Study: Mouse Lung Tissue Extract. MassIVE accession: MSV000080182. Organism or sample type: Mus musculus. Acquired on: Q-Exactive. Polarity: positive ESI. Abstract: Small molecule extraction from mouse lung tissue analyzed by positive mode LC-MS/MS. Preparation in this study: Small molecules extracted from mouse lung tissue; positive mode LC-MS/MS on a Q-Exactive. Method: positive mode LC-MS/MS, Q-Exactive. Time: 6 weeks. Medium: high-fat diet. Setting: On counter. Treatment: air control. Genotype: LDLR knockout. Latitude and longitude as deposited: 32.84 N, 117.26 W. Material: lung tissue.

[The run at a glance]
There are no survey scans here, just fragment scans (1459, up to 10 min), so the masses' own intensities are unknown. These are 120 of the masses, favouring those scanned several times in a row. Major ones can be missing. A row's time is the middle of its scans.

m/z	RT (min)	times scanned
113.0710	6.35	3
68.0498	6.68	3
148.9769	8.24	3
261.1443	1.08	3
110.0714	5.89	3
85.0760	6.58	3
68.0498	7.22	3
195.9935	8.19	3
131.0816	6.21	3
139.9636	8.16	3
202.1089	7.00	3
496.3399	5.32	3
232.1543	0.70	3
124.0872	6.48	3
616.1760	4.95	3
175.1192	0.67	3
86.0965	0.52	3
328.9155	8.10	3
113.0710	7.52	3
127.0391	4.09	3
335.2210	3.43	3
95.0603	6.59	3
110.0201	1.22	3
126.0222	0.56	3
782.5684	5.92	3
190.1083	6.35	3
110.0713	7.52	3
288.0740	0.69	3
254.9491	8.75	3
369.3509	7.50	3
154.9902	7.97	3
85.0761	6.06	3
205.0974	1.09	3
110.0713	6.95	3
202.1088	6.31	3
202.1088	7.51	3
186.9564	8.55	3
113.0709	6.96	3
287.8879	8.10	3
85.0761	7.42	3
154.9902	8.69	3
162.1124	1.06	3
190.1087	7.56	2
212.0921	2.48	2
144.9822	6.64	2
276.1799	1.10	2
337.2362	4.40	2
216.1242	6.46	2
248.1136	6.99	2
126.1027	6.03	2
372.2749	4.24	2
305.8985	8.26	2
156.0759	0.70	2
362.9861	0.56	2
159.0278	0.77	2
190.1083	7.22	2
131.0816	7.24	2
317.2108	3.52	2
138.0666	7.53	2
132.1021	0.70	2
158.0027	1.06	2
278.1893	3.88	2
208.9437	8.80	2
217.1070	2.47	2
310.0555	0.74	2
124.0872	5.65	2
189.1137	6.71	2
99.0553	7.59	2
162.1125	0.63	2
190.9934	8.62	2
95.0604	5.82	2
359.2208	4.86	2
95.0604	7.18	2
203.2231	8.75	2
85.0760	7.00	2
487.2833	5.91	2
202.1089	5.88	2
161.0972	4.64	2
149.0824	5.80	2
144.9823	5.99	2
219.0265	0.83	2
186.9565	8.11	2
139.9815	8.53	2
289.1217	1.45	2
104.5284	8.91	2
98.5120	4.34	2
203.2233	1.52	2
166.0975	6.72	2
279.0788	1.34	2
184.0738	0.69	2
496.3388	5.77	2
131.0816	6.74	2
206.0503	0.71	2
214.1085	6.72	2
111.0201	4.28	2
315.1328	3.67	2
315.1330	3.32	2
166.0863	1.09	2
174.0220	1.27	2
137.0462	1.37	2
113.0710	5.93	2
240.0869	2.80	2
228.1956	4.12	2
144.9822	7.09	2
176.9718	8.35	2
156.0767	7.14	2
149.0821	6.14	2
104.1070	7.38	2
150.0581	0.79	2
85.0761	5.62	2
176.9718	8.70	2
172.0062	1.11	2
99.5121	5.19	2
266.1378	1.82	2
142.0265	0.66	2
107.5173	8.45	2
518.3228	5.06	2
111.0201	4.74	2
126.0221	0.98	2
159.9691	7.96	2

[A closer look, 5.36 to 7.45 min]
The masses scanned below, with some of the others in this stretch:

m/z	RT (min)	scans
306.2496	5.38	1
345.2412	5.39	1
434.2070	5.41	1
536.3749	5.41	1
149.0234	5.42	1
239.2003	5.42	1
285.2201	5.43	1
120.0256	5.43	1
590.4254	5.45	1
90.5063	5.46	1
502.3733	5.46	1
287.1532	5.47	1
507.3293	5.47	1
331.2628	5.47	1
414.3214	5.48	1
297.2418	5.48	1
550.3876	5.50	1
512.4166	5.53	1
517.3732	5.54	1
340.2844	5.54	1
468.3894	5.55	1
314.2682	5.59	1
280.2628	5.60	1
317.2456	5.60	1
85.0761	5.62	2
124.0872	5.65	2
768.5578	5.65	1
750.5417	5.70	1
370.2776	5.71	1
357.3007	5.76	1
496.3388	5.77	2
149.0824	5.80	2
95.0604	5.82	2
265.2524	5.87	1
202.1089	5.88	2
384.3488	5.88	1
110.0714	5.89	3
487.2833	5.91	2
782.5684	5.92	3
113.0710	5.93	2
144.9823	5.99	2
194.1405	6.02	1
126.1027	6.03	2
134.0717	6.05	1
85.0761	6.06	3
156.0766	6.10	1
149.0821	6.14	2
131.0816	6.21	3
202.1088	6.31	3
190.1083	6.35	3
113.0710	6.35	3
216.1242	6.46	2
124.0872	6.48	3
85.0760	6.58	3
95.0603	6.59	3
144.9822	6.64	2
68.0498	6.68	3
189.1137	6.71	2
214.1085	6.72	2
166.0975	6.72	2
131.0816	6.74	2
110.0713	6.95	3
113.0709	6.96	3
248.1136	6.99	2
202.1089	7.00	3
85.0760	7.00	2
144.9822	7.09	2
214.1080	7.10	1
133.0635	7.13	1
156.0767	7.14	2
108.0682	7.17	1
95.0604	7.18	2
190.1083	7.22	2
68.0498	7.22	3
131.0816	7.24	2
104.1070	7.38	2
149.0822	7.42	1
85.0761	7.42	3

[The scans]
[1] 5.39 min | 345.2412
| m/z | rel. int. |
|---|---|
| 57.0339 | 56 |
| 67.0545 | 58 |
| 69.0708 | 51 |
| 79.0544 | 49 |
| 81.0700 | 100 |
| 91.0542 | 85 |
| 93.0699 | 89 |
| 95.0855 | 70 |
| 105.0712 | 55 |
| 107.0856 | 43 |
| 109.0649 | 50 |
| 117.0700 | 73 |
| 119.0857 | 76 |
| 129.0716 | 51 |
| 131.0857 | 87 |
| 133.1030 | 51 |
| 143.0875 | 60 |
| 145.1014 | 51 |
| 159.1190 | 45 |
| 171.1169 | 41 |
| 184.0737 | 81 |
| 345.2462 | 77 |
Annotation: Level 3: related to the [M+Na]+ ion of 14-(hydroxymethyl)-5,9-dimethyltetracyclo[11.2.1.0,.0,]hexadecan-5-ol, CC1(O)CCCC2(C)C1CCC13CC(CO)C(CCC12)C3, with +CH2O (+30.0106 Da). So [M+Na]+ of C20H34O3. The formula is firmer than the structure.
Fragment ions: 67.0545 = C5H7+; 69.0708 = C5H9+; 79.0544 = C6H7+; 81.0700 = C6H9+; 91.0542 = C7H7+; 93.0699 = C7H9+; 95.0855 = C7H11+; 107.0856 = C8H11+; 109.0649 = C7H9O+; 117.0700 = C9H9+; 119.0857 = C9H11+; 131.0857 = C10H11+; 145.1014 = C11H13+; 171.1169 = C13H15+

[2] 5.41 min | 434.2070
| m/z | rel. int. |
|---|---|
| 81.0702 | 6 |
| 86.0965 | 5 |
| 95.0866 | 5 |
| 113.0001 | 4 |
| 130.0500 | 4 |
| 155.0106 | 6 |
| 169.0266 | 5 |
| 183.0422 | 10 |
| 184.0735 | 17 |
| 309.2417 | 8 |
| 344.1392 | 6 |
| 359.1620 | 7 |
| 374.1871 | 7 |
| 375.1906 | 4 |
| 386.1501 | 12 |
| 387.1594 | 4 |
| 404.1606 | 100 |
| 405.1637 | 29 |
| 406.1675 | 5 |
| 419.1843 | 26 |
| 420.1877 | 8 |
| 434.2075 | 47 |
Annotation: Ion C25H28N3O4+, likely [M+H]+ of C25H27N3O4; structure open.
Fragment ions: 81.0702 = C6H9+; 86.0965 = C5H12N+; 95.0866 = C7H11+; 130.0500 = C5H8NO3+; 344.1392 = C21H18N3O2+; 359.1620 = C24H23O3+; 374.1871 = C23H24N3O2+; 386.1501 = C23H20N3O3+; 404.1606 = C23H22N3O4+; 419.1843 = C24H25N3O4+•; 434.2075 = precursor

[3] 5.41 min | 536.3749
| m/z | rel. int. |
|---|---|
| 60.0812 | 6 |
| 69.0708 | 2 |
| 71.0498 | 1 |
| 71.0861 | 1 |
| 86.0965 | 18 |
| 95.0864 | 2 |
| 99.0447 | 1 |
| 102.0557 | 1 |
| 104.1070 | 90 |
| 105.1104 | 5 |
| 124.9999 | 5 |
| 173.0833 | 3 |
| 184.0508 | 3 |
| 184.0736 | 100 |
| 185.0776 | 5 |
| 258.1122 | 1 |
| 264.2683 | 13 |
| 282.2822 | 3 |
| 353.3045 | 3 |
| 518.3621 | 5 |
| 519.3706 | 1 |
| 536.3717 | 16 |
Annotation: Ion C27H55NO7P+, likely [M+H]+ of C27H54NO7P; structure open. Likely class: Glycerophospholipids.
Fragment ions: 60.0812 = C3H10N+; 86.0965 = C5H12N+; 104.1070 = C5H14NO+; 124.9999 = C2H6O4P+; 184.0736 = C5H15NO4P+; 264.2683 = C18H34N+; 518.3621 = C27H53NO6P+; 536.3717 = precursor
Possible structures for C27H54NO7P [M+H]+ (probability): CCCCCCC1CC1CCCCCCCCCC(=O)OCC(O)COP(=O)([O-])OCC[N+](C)(C)C, p=13%; other, p=87%

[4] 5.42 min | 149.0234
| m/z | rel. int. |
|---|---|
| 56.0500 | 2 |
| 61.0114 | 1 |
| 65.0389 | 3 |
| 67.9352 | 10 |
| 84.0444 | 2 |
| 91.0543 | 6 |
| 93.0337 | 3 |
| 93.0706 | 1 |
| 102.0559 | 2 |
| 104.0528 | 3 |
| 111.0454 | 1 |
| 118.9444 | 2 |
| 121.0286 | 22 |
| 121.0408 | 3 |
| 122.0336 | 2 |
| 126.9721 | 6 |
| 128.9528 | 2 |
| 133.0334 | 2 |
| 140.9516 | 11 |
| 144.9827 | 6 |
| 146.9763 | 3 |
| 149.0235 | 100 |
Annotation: Ion formula C8H5O3+; adduct and structure open.

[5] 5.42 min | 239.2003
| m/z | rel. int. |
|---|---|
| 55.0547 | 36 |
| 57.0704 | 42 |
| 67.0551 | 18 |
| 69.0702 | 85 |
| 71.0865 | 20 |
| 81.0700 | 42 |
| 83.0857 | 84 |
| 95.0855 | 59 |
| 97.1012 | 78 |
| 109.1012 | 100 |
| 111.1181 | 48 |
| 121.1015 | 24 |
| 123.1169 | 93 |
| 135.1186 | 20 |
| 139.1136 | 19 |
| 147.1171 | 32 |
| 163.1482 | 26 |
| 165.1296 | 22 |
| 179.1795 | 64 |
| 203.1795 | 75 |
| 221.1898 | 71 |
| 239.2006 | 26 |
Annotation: Ion formula C15H27O2+; adduct and structure open.
Fragment ions: 55.0547 = C4H7+; 57.0704 = C4H9+; 67.0551 = C5H7+; 69.0702 = C5H9+; 71.0865 = C5H11+; 81.0700 = C6H9+; 83.0857 = C6H11+; 95.0855 = C7H11+; 97.1012 = C7H13+; 109.1012 = C8H13+; 111.1181 = C8H15+; 121.1015 = C9H13+; 123.1169 = C9H15+; 163.1482 = C12H19+; 179.1795 = C13H23+; 203.1795 = C15H23+; 221.1898 = C15H25O+; 239.2006 = precursor

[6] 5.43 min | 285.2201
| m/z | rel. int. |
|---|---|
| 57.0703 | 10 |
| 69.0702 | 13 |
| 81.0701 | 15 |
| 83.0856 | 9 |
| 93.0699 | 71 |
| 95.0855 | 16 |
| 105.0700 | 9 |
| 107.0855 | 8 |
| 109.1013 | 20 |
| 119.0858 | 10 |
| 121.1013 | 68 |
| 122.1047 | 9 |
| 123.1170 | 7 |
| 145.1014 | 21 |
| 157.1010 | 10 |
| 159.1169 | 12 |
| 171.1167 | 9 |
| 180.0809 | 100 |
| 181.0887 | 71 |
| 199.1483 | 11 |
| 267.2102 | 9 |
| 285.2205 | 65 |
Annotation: Best ion formula, uncertain: C20H29O+.
Fragment ions: 57.0703 = C4H9+; 69.0702 = C5H9+; 81.0701 = C6H9+; 83.0856 = C6H11+; 93.0699 = C7H9+; 95.0855 = C7H11+; 105.0700 = C8H9+; 107.0855 = C8H11+; 109.1013 = C8H13+; 119.0858 = C9H11+; 121.1013 = C9H13+; 123.1170 = C9H15+; 145.1014 = C11H13+; 157.1010 = C12H13+; 159.1169 = C12H15+; 171.1167 = C13H15+; 199.1483 = C15H19+; 267.2102 = C20H27+; 285.2205 = precursor

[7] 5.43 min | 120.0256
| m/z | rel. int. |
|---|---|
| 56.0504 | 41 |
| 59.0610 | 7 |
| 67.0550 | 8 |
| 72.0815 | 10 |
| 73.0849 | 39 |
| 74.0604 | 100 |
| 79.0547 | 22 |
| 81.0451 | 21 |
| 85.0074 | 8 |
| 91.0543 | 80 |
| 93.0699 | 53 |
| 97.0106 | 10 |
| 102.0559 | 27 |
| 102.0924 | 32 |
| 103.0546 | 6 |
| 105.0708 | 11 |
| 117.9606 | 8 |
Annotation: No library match. Formula: undetermined.

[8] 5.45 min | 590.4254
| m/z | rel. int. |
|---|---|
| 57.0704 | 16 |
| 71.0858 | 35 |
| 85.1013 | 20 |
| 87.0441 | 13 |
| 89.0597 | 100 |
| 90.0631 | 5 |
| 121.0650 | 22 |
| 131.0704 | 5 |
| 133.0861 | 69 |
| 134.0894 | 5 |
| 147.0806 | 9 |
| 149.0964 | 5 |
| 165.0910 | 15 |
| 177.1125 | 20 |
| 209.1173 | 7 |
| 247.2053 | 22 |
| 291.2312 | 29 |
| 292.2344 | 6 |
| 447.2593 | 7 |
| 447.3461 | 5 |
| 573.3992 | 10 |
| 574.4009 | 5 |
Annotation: [M+NH4]+ of C31H56O9; a weak lead is CCCCCCCCCc1ccc(OCCOCCOCCOCCOCCOCCOCCOCCO)cc1 or something close to it.
Fragment ions: 57.0704 = C4H9+; 71.0858 = C5H11+; 85.1013 = C6H13+; 87.0441 = C4H7O2+; 121.0650 = C8H9O+; 131.0704 = C6H11O3+; 147.0806 = C10H11O+; 149.0964 = C10H13O+; 165.0910 = C10H13O2+; 209.1173 = C12H17O3+; 247.2053 = C17H27O+; 291.2312 = C19H31O2+; 447.2593 = C22H39O9+; 447.3461 = C28H47O4+; 573.3992 = C31H57O9+
Possible structures for C31H56O9 [M+NH4]+ (probability): CCCCCCCCCc1ccc(OCCOCCOCCOCCOCCOCCOCCOCCO)cc1, p=42%; CCCCCCC(C)(C)c1ccc(OCCOCCOCCOCCOCCOCCOCCOCCO)cc1, p=7%; CCC(C)CCC(CC)c1ccc(OCCOCCOCCOCCOCCOCCOCCOCCO)cc1, p=3%; other, p=48%

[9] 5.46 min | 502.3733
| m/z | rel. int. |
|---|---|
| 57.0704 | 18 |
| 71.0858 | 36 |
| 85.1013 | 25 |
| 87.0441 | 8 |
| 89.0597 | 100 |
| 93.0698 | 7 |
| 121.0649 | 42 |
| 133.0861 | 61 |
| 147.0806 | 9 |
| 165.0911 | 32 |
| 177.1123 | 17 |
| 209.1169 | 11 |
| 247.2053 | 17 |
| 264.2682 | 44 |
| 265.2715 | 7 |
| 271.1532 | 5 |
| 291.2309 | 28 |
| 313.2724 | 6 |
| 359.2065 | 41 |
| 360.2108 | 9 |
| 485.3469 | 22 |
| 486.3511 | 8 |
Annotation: Ion formula C27H52NO7+; adduct and structure open.
Fragment ions: 57.0704 = C4H9+; 71.0858 = C5H11+; 85.1013 = C6H13+; 87.0441 = C4H7O2+; 93.0698 = C7H9+; 121.0649 = C8H9O+; 147.0806 = C10H11O+; 165.0911 = C10H13O2+; 209.1169 = C12H17O3+; 247.2053 = C17H27O+; 264.2682 = C18H34N+; 271.1532 = C14H23O5+; 313.2724 = C19H37O3+; 359.2065 = C18H31O7+; 485.3469 = C27H49O7+

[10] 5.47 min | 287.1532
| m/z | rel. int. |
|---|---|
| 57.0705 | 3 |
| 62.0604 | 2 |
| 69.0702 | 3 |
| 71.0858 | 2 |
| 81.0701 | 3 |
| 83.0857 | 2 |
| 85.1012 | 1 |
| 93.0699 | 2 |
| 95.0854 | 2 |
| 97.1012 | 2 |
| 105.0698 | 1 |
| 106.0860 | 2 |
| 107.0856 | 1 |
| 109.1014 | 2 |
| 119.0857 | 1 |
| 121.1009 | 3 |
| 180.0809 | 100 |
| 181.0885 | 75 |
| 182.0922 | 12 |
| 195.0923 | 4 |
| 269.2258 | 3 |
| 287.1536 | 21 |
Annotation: Ion C20H19N2+, likely [M+H]+ of C20H18N2; structure open.
Fragment ions: 180.0809 = C13H10N+; 181.0885 = C13H11N+•; 287.1536 = precursor

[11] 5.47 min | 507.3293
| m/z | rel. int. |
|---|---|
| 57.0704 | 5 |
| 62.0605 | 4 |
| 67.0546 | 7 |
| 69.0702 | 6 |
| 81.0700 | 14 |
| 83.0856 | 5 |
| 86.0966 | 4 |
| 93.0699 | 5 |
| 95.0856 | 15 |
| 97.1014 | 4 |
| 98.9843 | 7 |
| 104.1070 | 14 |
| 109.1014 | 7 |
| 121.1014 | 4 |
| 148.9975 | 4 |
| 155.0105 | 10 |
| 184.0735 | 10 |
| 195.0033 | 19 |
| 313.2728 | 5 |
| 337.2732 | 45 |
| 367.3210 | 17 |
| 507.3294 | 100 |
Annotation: [M+Na]+ of C27H48O7; a weak lead is CCCCCCCCCc1ccc(OCCOCCOCCOCCOCCOCCO)cc1 or something close to it. Another ion of the same compound would help confirm this.
Fragment ions: 57.0704 = C4H9+; 67.0546 = C5H7+; 69.0702 = C5H9+; 81.0700 = C6H9+; 83.0856 = C6H11+; 93.0699 = C7H9+; 95.0856 = C7H11+; 97.1014 = C7H13+; 109.1014 = C8H13+; 121.1014 = C9H13+; 313.2728 = C19H37O3+; 507.3294 = precursor

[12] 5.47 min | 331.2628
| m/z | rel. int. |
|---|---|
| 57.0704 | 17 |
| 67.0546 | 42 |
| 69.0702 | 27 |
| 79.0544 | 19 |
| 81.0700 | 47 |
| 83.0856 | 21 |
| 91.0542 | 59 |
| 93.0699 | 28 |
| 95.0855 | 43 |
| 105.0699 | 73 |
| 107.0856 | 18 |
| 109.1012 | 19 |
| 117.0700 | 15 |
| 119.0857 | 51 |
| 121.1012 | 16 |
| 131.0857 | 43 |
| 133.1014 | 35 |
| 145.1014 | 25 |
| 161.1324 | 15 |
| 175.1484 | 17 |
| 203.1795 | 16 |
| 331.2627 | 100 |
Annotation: Ion C22H35O2+, likely [M+H]+ of C22H34O2; structure open.
Fragment ions: 57.0704 = C4H9+; 67.0546 = C5H7+; 69.0702 = C5H9+; 79.0544 = C6H7+; 81.0700 = C6H9+; 83.0856 = C6H11+; 91.0542 = C7H7+; 93.0699 = C7H9+; 95.0855 = C7H11+; 105.0699 = C8H9+; 107.0856 = C8H11+; 109.1012 = C8H13+; 117.0700 = C9H9+; 119.0857 = C9H11+; 121.1012 = C9H13+; 131.0857 = C10H11+; 133.1014 = C10H13+; 145.1014 = C11H13+; 161.1324 = C12H17+; 175.1484 = C13H19+; 203.1795 = C15H23+; 331.2627 = precursor

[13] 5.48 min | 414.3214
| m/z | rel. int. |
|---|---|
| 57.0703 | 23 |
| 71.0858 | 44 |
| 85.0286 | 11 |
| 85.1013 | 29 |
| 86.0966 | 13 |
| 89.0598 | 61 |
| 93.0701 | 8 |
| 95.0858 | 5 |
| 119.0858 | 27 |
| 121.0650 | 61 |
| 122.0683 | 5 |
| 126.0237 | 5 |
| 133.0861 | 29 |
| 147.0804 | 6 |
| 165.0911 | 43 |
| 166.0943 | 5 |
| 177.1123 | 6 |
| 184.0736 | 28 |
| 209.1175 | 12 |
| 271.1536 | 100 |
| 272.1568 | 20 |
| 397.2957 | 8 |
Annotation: Ion formula C23H44NO5+; adduct and structure open.
Fragment ions: 57.0703 = C4H9+; 71.0858 = C5H11+; 85.0286 = C4H5O2+; 85.1013 = C6H13+; 93.0701 = C7H9+; 95.0858 = C7H11+; 119.0858 = C9H11+; 121.0650 = C8H9O+; 147.0804 = C10H11O+; 165.0911 = C10H13O2+; 209.1175 = C12H17O3+; 271.1536 = C14H23O5+; 397.2957 = C23H41O5+

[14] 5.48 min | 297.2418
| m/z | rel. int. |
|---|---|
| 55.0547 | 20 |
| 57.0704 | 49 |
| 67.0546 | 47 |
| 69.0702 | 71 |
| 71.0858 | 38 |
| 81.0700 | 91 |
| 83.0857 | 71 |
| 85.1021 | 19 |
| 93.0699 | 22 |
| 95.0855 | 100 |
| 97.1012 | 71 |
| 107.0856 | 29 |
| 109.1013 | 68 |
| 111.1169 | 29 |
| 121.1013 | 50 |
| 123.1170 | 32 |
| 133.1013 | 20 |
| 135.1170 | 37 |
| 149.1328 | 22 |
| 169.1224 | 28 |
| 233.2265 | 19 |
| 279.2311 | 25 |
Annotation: Ion formula C18H33O3+; adduct and structure open. This scan alone may not settle the call.
Fragment ions: 55.0547 = C4H7+; 57.0704 = C4H9+; 67.0546 = C5H7+; 69.0702 = C5H9+; 71.0858 = C5H11+; 81.0700 = C6H9+; 83.0857 = C6H11+; 85.1021 = C6H13+; 93.0699 = C7H9+; 95.0855 = C7H11+; 97.1012 = C7H13+; 107.0856 = C8H11+; 109.1013 = C8H13+; 111.1169 = C8H15+; 121.1013 = C9H13+; 123.1170 = C9H15+; 133.1013 = C10H13+; 135.1170 = C10H15+; 149.1328 = C11H17+; 169.1224 = C10H17O2+; 233.2265 = C17H29+; 279.2311 = C18H31O2+

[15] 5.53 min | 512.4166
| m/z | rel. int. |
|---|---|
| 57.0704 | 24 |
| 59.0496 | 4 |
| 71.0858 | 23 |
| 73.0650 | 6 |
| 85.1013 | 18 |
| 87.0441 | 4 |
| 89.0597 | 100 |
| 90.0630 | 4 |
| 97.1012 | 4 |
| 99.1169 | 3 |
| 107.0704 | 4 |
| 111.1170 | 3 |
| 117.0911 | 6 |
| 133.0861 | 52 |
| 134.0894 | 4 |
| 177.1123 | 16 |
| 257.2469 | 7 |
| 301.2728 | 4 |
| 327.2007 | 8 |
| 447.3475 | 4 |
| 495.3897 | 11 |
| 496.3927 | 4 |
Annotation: [M+NH4]+ of C26H54O8; a weak lead is Dodecylheptaglycol, CCCCCCCCCCCCOCCOCCOCCOCCOCCOCCOCCO or something close to it.
Fragment ions: 57.0704 = C4H9+; 59.0496 = C3H7O+; 71.0858 = C5H11+; 73.0650 = C4H9O+; 85.1013 = C6H13+; 87.0441 = C4H7O2+; 89.0597 = C4H9O2+; 97.1012 = C7H13+; 107.0704 = C4H11O3+; 117.0911 = C6H13O2+; 133.0861 = C6H13O3+; 177.1123 = C8H17O4+; 257.2469 = C16H33O2+; 327.2007 = C14H31O8+; 495.3897 = C26H55O8+

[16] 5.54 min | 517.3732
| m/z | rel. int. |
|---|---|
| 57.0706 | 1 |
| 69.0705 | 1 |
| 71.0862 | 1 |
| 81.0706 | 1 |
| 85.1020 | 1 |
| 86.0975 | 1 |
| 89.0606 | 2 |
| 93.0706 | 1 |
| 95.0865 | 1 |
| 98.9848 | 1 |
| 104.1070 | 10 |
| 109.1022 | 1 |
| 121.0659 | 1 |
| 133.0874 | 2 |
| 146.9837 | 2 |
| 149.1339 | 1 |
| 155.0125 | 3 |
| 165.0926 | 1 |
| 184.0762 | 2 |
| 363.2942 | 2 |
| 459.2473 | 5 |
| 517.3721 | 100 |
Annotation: Comes out with scan 15, and the two masses fit one molecule, C26H54O8, as [M+NH4]+ there and [M+Na]+ here. Going by this scan only: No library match. Formula: undetermined. Fragments with one fitting formula: 121.0659 C8H9O+, 109.1022 C8H13+, 104.1070 C5H14NO+, 95.0865 C7H11+, 93.0706 C7H9+, 89.0606 C4H9O2+, 86.0975 C5H12N+, 85.1020 C6H13+, 81.0706 C6H9+, 71.0862 C5H11+, 69.0705 C5H9+, 57.0706 C4H9+. Often a marker: 104.1070 (choline), 89.0606 (polyethylene glycol unit); isomers are possible.

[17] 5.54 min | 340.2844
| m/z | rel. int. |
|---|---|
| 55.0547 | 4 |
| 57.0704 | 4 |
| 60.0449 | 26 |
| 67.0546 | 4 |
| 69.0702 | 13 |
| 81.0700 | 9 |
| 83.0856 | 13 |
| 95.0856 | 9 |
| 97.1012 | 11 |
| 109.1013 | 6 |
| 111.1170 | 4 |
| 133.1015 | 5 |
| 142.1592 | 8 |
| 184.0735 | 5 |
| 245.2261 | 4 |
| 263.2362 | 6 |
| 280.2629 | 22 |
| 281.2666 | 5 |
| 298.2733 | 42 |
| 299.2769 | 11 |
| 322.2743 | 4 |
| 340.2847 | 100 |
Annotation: Ion C20H38NO3+, likely [M+H]+ of C20H37NO3; structure open. Likely class: Fatty Acyls.
Fragment ions: 55.0547 = C4H7+; 57.0704 = C4H9+; 60.0449 = C2H6NO+; 67.0546 = C5H7+; 69.0702 = C5H9+; 81.0700 = C6H9+; 83.0856 = C6H11+; 95.0856 = C7H11+; 97.1012 = C7H13+; 109.1013 = C8H13+; 111.1170 = C8H15+; 133.1015 = C10H13+; 142.1592 = C9H20N+; 245.2261 = C18H29+; 263.2362 = C18H31O+; 280.2629 = C18H34NO+; 298.2733 = C18H36NO2+; 322.2743 = C20H36NO2+; 340.2847 = precursor

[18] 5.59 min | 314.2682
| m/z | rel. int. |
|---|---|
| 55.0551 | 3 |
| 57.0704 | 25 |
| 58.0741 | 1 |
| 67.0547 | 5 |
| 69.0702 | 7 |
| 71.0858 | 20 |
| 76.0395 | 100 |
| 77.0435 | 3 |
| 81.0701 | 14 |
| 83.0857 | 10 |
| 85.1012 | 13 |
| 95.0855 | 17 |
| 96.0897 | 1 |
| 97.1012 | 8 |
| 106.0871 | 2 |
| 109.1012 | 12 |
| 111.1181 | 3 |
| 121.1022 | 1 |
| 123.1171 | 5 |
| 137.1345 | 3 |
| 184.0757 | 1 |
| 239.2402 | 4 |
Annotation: [M+H]+ of N-palmitoylglycine (C18H35NO3); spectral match. CCCCCCCCCCCCCCCC(=O)NCC(=O)O Chain isomers are possible.
Fragment ions: 55.0551 = C4H7+; 57.0704 = C4H9+; 67.0547 = C5H7+; 69.0702 = C5H9+; 71.0858 = C5H11+; 76.0395 = C2H6NO2+; 81.0701 = C6H9+; 83.0857 = C6H11+; 85.1012 = C6H13+; 95.0855 = C7H11+; 97.1012 = C7H13+; 109.1012 = C8H13+; 123.1171 = C9H15+

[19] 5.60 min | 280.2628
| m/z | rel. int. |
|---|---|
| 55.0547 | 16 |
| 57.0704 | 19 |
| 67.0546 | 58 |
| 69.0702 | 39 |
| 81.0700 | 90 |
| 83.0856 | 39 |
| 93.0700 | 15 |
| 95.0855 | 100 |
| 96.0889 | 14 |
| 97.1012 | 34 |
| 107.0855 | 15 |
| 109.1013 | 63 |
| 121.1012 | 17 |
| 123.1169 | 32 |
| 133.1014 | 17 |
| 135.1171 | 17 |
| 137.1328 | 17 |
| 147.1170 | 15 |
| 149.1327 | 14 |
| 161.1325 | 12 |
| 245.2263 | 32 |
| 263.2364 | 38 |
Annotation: Ion formula C18H34NO+; adduct and structure open.
Fragment ions: 55.0547 = C4H7+; 57.0704 = C4H9+; 67.0546 = C5H7+; 69.0702 = C5H9+; 81.0700 = C6H9+; 83.0856 = C6H11+; 93.0700 = C7H9+; 95.0855 = C7H11+; 97.1012 = C7H13+; 107.0855 = C8H11+; 109.1013 = C8H13+; 121.1012 = C9H13+; 123.1169 = C9H15+; 133.1014 = C10H13+; 135.1171 = C10H15+; 137.1328 = C10H17+; 147.1170 = C11H15+; 149.1327 = C11H17+; 245.2263 = C18H29+; 263.2364 = C18H31O+

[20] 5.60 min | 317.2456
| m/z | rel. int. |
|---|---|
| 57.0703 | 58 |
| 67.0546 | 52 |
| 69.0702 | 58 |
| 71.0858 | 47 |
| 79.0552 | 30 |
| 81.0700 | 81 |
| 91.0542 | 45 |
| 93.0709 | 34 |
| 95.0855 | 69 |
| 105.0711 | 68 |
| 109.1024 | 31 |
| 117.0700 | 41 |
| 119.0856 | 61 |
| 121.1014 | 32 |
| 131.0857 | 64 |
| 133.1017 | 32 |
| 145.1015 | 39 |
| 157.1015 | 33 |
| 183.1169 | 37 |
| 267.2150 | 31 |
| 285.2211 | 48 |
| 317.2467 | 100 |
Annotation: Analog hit: FA 20:4;O | [M+H-H2O]+ | delta +14.0157 | +CH2. Ion formula C21H33O2+. Most simply one more CH2 (methylated form or homolog), position undetermined. The formula is firmer than the structure.
Fragment ions: 57.0703 = C4H9+; 67.0546 = C5H7+; 69.0702 = C5H9+; 71.0858 = C5H11+; 79.0552 = C6H7+; 81.0700 = C6H9+; 91.0542 = C7H7+; 93.0709 = C7H9+; 95.0855 = C7H11+; 105.0711 = C8H9+; 109.1024 = C8H13+; 117.0700 = C9H9+; 119.0856 = C9H11+; 121.1014 = C9H13+; 131.0857 = C10H11+; 133.1017 = C10H13+; 145.1015 = C11H13+; 157.1015 = C12H13+; 285.2211 = C20H29O+; 317.2467 = precursor

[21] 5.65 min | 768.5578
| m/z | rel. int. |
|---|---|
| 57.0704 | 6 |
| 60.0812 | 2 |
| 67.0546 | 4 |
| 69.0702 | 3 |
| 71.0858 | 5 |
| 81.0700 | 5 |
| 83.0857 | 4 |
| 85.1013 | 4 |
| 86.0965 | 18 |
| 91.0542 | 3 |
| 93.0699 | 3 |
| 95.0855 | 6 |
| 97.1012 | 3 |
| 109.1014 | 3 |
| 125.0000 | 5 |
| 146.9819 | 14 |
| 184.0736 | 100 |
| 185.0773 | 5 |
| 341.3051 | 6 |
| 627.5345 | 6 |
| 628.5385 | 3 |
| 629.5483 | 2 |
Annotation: Ion formula C43H79NO8P+; adduct and structure open. Likely class: Glycerophospholipids.
Fragment ions: 57.0704 = C4H9+; 71.0858 = C5H11+; 81.0700 = C6H9+; 86.0965 = C5H12N+; 95.0855 = C7H11+; 125.0000 = C2H6O4P+; 184.0736 = C5H15NO4P+; 341.3051 = C21H41O3+; 627.5345 = C41H71O4+

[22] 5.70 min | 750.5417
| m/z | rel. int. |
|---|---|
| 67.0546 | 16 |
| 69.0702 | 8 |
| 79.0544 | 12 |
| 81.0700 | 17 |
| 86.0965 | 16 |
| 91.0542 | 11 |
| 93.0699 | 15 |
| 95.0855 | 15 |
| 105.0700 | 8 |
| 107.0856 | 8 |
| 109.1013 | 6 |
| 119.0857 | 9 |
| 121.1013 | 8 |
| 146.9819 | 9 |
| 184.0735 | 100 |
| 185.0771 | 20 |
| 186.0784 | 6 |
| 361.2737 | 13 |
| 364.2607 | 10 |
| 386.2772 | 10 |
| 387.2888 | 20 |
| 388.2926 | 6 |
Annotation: Ion formula C43H77NO7P+; adduct and structure open. Likely class: Glycerophospholipids.
Fragment ions: 67.0546 = C5H7+; 69.0702 = C5H9+; 79.0544 = C6H7+; 81.0700 = C6H9+; 86.0965 = C5H12N+; 91.0542 = C7H7+; 93.0699 = C7H9+; 95.0855 = C7H11+; 105.0700 = C8H9+; 107.0856 = C8H11+; 109.1013 = C8H13+; 119.0857 = C9H11+; 121.1013 = C9H13+; 184.0735 = C5H15NO4P+; 361.2737 = C23H37O3+; 364.2607 = C18H39NO4P+; 387.2888 = C25H39O3+

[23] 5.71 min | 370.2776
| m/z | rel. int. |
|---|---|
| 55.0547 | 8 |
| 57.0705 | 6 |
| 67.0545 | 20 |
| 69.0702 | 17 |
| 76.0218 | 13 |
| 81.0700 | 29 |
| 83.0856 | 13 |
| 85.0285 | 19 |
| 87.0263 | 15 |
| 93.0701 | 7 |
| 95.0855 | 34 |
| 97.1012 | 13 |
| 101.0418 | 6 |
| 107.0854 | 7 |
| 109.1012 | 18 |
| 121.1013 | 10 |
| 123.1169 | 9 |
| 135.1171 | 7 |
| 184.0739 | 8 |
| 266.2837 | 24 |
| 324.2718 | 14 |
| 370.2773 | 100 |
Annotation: Best ion formula, uncertain: C21H40NO2S+.
Fragment ions: 55.0547 = C4H7+; 57.0705 = C4H9+; 67.0545 = C5H7+; 69.0702 = C5H9+; 76.0218 = C2H6NS+; 81.0700 = C6H9+; 83.0856 = C6H11+; 85.0285 = C4H5O2+; 87.0263 = C4H7S+; 93.0701 = C7H9+; 95.0855 = C7H11+; 97.1012 = C7H13+; 101.0418 = C5H9S+; 107.0854 = C8H11+; 109.1012 = C8H13+; 121.1013 = C9H13+; 123.1169 = C9H15+; 135.1171 = C10H15+; 266.2837 = C18H36N+; 324.2718 = C20H38NS+; 370.2773 = precursor
Possible structures for C21H39NO2S [M+H]+ (probability): CCCCCCCCC=CCCCCCCCC1NC(C(=O)O)CS1 (in silico), p=16%; other, p=84%

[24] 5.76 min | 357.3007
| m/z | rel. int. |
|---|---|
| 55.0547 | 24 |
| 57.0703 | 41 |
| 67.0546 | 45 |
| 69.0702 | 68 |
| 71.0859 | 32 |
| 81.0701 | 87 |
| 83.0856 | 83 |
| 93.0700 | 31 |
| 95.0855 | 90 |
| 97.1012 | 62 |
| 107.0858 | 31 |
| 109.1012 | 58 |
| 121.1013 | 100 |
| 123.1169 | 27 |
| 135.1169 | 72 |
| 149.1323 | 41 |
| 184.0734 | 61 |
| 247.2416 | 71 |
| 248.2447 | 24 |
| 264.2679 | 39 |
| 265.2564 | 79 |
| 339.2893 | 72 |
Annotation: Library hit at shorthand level: MG 18:1 | C21H40O4 | [M+H]+.
Fragment ions: 55.0547 = C4H7+; 57.0703 = C4H9+; 67.0546 = C5H7+; 69.0702 = C5H9+; 71.0859 = C5H11+; 81.0701 = C6H9+; 83.0856 = C6H11+; 93.0700 = C7H9+; 95.0855 = C7H11+; 97.1012 = C7H13+; 107.0858 = C8H11+; 109.1012 = C8H13+; 121.1013 = C9H13+; 123.1169 = C9H15+; 135.1169 = C10H15+; 149.1323 = C11H17+; 247.2416 = C18H31+; 339.2893 = C21H39O3+

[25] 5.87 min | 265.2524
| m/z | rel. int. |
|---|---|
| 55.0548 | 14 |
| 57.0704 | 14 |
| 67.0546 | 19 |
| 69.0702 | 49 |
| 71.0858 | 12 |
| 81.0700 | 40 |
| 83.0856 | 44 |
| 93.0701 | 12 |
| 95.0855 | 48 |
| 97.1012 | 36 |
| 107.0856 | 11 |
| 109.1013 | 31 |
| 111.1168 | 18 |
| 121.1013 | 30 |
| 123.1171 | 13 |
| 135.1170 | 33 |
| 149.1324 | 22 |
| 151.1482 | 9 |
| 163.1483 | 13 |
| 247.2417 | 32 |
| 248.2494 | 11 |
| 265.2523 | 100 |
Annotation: Ion formula C18H33O+; adduct and structure open.
Fragment ions: 55.0548 = C4H7+; 57.0704 = C4H9+; 67.0546 = C5H7+; 69.0702 = C5H9+; 71.0858 = C5H11+; 81.0700 = C6H9+; 83.0856 = C6H11+; 93.0701 = C7H9+; 95.0855 = C7H11+; 97.1012 = C7H13+; 107.0856 = C8H11+; 109.1013 = C8H13+; 111.1168 = C8H15+; 121.1013 = C9H13+; 123.1171 = C9H15+; 135.1170 = C10H15+; 149.1324 = C11H17+; 151.1482 = C11H19+; 163.1483 = C12H19+; 247.2417 = C18H31+; 265.2523 = precursor

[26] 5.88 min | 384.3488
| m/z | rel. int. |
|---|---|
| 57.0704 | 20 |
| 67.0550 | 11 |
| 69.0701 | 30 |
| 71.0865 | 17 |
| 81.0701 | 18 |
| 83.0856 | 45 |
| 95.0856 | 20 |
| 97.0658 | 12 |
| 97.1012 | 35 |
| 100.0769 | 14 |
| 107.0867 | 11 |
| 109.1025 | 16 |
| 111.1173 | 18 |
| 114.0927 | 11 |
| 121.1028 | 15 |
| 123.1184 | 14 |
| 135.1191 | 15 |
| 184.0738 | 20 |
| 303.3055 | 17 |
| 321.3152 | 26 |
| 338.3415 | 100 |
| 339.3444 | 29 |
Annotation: Ion C23H46NO3+, likely [M+H]+ of C23H45NO3; structure open.
Fragment ions: 57.0704 = C4H9+; 67.0550 = C5H7+; 69.0701 = C5H9+; 71.0865 = C5H11+; 81.0701 = C6H9+; 83.0856 = C6H11+; 95.0856 = C7H11+; 97.0658 = C6H9O+; 97.1012 = C7H13+; 100.0769 = C5H10NO+; 107.0867 = C8H11+; 111.1173 = C8H15+; 303.3055 = C22H39+; 321.3152 = C22H41O+; 338.3415 = C22H44NO+

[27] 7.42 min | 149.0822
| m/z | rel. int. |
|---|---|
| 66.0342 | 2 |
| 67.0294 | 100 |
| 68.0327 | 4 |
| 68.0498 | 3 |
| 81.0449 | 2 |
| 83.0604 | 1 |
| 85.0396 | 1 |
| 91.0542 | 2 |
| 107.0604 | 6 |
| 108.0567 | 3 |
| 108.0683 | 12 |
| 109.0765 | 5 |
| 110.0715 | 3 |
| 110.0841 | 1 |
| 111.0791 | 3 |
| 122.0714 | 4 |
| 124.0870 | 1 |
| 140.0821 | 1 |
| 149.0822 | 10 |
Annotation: Ion formula C7H9N4+; adduct and structure open.
Fragment ions: 67.0294 = C3H3N2+; 107.0604 = C6H7N2+; 108.0683 = C6H8N2+•; 109.0765 = C6H9N2+; 122.0714 = C6H8N3+; 149.0822 = precursor

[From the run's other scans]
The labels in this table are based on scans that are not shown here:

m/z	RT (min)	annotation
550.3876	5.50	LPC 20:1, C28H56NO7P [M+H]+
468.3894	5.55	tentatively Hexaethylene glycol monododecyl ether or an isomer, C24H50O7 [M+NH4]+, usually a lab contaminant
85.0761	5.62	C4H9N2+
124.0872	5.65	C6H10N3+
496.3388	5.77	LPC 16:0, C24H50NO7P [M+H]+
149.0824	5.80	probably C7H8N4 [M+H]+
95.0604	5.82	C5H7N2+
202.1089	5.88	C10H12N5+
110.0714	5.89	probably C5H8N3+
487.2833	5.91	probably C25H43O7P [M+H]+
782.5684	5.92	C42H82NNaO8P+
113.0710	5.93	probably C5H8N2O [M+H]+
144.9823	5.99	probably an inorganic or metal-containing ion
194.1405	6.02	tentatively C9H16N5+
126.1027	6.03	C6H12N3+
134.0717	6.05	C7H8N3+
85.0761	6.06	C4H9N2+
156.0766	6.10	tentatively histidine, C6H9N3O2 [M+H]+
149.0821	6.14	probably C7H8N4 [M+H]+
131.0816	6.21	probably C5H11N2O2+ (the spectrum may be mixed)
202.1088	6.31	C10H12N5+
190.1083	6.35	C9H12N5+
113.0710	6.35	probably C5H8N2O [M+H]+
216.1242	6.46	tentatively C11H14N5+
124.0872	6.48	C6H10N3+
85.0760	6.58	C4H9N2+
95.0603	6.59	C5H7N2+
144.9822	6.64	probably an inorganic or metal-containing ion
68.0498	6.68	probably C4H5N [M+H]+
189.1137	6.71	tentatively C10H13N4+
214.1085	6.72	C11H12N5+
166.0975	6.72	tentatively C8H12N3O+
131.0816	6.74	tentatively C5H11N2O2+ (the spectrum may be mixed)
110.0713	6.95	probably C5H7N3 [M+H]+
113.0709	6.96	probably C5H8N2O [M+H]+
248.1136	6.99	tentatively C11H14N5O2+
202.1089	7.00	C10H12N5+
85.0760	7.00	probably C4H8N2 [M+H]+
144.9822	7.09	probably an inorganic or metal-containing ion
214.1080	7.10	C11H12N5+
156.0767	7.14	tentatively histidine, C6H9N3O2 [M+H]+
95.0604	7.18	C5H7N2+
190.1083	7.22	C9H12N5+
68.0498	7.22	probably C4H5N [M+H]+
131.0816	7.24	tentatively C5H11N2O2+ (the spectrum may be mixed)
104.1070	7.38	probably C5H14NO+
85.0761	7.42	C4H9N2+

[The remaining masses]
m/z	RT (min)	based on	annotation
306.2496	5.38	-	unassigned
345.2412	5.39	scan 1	probably C20H34O3 [M+Na]+
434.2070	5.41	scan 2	probably C25H27N3O4 [M+H]+
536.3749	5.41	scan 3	probably C27H54NO7P [M+H]+
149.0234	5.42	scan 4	probably C8H5O3+
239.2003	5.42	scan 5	C15H27O2+
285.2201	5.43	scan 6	tentatively C20H29O+
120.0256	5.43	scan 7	unassigned
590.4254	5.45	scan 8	tentatively CCCCCCCCCc1ccc(OCCOCCOCCOCCOCCOCCOCCOCCO)cc1 or an isomer, C31H56O9 [M+NH4]+, usually a lab contaminant
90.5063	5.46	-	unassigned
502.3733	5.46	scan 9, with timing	probably [M+NH4]+ of the molecule that gives 507.3293 (tentatively CCCCCCCCCc1ccc(OCCOCCOCCOCCOCCOCCO)cc1 or an isomer), usually a lab contaminant
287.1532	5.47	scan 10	probably C20H18N2 [M+H]+
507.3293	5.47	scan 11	tentatively CCCCCCCCCc1ccc(OCCOCCOCCOCCOCCOCCO)cc1 or an isomer, C27H48O7 [M+Na]+, usually a lab contaminant
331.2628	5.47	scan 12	probably C22H34O2 [M+H]+
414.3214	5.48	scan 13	C23H44NO5+
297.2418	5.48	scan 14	probably C18H33O3+
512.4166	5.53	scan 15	tentatively Dodecylheptaglycol or an isomer, C26H54O8 [M+NH4]+, usually a lab contaminant
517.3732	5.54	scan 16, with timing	probably [M+Na]+ of the molecule that gives 512.4166 (tentatively Dodecylheptaglycol or an isomer), usually a lab contaminant
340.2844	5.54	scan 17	probably C20H37NO3 [M+H]+
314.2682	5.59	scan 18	putatively N-palmitoylglycine or an isomer, C18H35NO3 [M+H]+
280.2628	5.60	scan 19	C18H34NO+
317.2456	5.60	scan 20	C21H33O2+
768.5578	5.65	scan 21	C43H79NO8P+
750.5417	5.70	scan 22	C43H77NO7P+
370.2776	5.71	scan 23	tentatively C21H40NO2S+
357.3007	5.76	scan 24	putatively MG 18:1, C21H40O4 [M+H]+
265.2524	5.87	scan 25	C18H33O+
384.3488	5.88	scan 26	probably C23H45NO3 [M+H]+
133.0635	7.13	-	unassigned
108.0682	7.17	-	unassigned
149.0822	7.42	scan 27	C7H9N4+

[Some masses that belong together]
- At 5.47 min, 2 masses probably come from one molecule, tentatively CCCCCCCCCc1ccc(OCCOCCOCCOCCOCCOCCO)cc1 or an isomer (C27H48O7), usually a lab contaminant: 507.3293 [M+Na]+ and 502.3733 [M+NH4]+.
- At 5.53 min, 2 masses probably come from one molecule, tentatively Dodecylheptaglycol or an isomer (C26H54O8), usually a lab contaminant: 512.4166 [M+NH4]+ and 517.3732 [M+Na]+.